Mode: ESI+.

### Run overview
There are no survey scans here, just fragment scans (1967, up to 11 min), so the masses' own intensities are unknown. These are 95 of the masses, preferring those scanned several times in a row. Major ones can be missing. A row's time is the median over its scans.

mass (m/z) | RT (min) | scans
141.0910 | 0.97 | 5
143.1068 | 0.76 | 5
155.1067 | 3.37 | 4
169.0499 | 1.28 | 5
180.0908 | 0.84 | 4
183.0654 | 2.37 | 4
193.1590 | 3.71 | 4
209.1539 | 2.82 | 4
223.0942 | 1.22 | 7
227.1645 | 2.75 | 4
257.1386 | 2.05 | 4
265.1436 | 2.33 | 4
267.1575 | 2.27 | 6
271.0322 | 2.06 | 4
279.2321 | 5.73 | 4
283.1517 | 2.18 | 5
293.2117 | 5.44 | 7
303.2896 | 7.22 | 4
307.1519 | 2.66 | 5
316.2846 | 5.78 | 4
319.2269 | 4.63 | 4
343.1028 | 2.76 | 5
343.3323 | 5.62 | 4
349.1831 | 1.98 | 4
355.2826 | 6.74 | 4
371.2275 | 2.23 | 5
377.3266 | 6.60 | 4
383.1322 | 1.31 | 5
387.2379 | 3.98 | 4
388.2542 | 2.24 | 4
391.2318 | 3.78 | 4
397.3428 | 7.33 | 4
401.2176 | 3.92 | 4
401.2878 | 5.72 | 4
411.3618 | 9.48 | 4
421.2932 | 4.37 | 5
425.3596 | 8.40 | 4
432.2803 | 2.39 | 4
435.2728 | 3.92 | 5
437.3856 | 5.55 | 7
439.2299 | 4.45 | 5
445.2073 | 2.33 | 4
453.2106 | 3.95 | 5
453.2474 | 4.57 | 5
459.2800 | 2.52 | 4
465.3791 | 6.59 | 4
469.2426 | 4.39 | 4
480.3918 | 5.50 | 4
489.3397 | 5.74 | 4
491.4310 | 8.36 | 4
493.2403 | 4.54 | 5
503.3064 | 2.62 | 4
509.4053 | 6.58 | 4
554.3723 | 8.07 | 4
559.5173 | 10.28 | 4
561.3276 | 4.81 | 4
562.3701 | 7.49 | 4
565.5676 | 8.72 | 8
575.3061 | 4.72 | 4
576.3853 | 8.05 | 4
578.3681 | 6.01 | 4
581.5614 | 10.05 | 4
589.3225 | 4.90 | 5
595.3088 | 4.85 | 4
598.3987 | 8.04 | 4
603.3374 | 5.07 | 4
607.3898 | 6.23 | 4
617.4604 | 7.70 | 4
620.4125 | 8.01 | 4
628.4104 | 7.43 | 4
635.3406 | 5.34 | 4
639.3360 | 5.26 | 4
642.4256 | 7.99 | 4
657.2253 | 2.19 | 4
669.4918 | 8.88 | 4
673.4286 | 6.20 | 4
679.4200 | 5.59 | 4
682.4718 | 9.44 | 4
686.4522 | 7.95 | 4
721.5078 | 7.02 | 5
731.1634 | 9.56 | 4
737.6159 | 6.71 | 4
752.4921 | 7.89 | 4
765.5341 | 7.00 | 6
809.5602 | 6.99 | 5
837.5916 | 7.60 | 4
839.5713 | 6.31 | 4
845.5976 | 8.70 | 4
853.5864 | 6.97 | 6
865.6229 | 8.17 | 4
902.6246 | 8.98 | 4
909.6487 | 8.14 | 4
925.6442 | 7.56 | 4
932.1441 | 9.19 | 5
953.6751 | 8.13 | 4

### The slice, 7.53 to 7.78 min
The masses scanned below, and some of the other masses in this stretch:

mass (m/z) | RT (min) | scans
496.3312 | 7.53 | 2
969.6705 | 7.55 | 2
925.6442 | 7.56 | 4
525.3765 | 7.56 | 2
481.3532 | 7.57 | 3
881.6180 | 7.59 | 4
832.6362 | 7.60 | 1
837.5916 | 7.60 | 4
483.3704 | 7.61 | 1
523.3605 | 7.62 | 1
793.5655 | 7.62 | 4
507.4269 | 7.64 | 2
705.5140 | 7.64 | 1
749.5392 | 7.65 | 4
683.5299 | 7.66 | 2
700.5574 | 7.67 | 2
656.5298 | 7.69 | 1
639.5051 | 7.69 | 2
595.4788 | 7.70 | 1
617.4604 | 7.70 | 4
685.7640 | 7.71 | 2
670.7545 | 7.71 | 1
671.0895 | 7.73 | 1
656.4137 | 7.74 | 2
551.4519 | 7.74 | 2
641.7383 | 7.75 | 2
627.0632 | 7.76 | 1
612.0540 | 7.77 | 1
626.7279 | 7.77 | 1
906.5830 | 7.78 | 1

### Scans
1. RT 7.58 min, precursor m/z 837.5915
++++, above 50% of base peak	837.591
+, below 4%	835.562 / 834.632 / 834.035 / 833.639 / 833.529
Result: Tentative composition C42H86NaO14+. This ion alone may not settle the call.

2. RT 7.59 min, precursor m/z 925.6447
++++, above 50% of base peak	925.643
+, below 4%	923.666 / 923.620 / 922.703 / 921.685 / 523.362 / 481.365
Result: Tentative composition C46H94NaO16+. This ion alone may not settle the call.

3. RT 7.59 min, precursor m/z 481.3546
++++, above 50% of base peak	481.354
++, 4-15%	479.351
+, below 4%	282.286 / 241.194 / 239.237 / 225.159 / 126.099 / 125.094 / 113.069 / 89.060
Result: By mass alone: 89.060 C4H9O2+. Commonly read as 89.060 (polyethylene glycol unit), though other structures fit. No confident formula. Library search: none.

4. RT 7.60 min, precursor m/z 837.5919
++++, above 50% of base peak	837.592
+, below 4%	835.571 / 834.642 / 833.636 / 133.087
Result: Tentative composition C42H86NaO14+. This ion alone may not settle the call.

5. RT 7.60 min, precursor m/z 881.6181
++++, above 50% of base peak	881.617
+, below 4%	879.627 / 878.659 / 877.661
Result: Tentative composition C44H90NaO15+. This ion alone may not settle the call.

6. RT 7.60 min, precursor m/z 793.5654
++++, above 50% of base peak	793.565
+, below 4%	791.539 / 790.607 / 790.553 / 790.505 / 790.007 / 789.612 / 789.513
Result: Tentative composition C40H82NaO13+. This ion alone may not settle the call.

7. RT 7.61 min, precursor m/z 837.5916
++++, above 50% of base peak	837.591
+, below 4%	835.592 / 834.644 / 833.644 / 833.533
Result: Tentative composition C42H86NaO14+. This ion alone may not settle the call.

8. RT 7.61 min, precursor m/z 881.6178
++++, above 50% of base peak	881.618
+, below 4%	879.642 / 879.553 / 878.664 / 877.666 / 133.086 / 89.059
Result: Tentative composition C44H90NaO15+. This ion alone may not settle the call.

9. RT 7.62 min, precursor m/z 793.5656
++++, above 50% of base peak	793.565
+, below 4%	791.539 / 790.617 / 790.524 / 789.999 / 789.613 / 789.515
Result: Tentative composition C40H82NaO13+. This ion alone may not settle the call.

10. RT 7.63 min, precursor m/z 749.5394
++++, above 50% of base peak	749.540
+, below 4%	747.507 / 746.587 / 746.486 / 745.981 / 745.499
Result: Tentative composition C38H78NaO12+. This ion alone may not settle the call.

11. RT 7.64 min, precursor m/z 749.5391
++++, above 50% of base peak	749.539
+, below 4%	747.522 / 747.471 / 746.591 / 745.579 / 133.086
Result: Tentative composition C38H78NaO12+. This ion alone may not settle the call.

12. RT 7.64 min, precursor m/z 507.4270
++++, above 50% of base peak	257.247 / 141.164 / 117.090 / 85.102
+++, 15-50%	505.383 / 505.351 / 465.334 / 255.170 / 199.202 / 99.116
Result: Tentative composition C28H59O7+. This scan alone may not settle the call.

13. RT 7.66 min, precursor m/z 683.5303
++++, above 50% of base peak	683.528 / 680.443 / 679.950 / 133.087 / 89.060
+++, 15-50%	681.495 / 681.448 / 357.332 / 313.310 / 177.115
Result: Tentative composition C36H75O11+. This scan alone may not settle the call. Much of the strong signal is not assigned to this ion.

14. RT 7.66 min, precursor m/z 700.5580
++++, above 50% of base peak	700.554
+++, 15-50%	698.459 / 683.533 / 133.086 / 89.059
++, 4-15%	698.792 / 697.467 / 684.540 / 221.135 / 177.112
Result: [M+NH4]+ of C36H74O11; probably CCCCCCCCCCCCCCCCOCCOCCOCCOCCOCCOCCOCCOCCOCCOCCO or a near isomer.

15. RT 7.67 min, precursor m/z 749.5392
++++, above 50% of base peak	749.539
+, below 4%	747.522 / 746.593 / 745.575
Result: Tentative composition C38H78NaO12+. This ion alone may not settle the call.

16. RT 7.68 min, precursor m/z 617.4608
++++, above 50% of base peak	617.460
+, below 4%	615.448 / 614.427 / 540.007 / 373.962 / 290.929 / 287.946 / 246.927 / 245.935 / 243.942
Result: Tentative composition C32H66NaO9+. This ion alone may not settle the call.

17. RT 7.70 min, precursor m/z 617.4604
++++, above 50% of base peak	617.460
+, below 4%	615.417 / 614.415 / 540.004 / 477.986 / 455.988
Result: Tentative composition C32H66NaO9+. This ion alone may not settle the call.

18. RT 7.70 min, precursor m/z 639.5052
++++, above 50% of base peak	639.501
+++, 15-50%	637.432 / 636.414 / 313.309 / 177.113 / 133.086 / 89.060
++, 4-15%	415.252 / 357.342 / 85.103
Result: Tentative composition C34H71O10+.

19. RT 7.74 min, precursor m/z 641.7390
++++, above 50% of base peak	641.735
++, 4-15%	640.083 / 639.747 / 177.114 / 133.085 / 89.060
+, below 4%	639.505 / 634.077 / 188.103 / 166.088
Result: By mass alone: 89.060 C4H9O2+. Commonly read as 89.060 (polyethylene glycol unit), though other structures fit. No confident formula. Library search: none.

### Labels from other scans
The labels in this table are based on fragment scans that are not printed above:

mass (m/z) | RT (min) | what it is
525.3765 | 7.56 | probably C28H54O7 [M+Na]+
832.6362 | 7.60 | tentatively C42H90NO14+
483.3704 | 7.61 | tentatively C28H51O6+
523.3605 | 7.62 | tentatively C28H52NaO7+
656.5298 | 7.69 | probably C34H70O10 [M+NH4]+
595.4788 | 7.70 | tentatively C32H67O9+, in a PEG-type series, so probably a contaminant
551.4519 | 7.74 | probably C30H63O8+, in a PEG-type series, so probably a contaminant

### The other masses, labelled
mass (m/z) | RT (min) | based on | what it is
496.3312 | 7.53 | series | likely a PEG-type polymer or detergent, in a series with steps of C2H4O
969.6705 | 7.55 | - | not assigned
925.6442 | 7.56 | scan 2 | tentatively C46H94NaO16+
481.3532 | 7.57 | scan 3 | not assigned
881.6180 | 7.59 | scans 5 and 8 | tentatively C44H90NaO15+
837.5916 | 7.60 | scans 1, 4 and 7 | tentatively C42H86NaO14+
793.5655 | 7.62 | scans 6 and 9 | tentatively C40H82NaO13+
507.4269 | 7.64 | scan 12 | tentatively C28H59O7+, in a PEG-type series, so probably a contaminant
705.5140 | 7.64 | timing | probably [M+Na]+ of the molecule that gives 700.5574 (C36H74O11), usually a lab contaminant
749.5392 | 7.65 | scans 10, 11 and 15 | tentatively C38H78NaO12+
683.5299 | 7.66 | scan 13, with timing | probably [M+H]+ of the molecule that gives 700.5574 (C36H74O11), usually a lab contaminant
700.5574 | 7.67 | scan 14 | likely CCCCCCCCCCCCCCCCOCCOCCOCCOCCOCCOCCOCCOCCOCCOCCO or an isomer, C36H74O11 [M+NH4]+, usually a lab contaminant
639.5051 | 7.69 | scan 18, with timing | probably [M+H]+ of the molecule that gives 656.5298 (C34H70O10)
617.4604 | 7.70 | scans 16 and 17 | tentatively C32H66NaO9+
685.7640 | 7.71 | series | likely a PEG-type polymer or detergent, in a series with steps of C2H4O
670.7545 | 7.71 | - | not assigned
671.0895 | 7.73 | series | likely a PEG-type polymer or detergent, in a series with steps of C2H4O
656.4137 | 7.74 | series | likely a PEG-type polymer or detergent, in a series with steps of C2H4O
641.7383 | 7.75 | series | likely a PEG-type polymer or detergent, in a series with steps of C2H4O
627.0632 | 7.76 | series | likely a PEG-type polymer or detergent, in a series with steps of C2H4O
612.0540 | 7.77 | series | likely a PEG-type polymer or detergent, in a series with steps of C2H4O
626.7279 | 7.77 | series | likely a PEG-type polymer or detergent, in a series with steps of C2H4O
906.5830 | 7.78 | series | likely a PEG-type polymer or detergent, in a series with steps of C2H4O

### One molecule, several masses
- At 7.67 min, 3 masses probably come from one molecule, likely CCCCCCCCCCCCCCCCOCCOCCOCCOCCOCCOCCOCCOCCOCCOCCO or an isomer (C36H74O11), usually a lab contaminant: 700.5574 [M+NH4]+, 683.5299 [M+H]+ and 705.5140 [M+Na]+.
- At 7.69 min, 2 masses probably come from one molecule, C34H70O10: 656.5298 [M+NH4]+ and 639.5051 [M+H]+.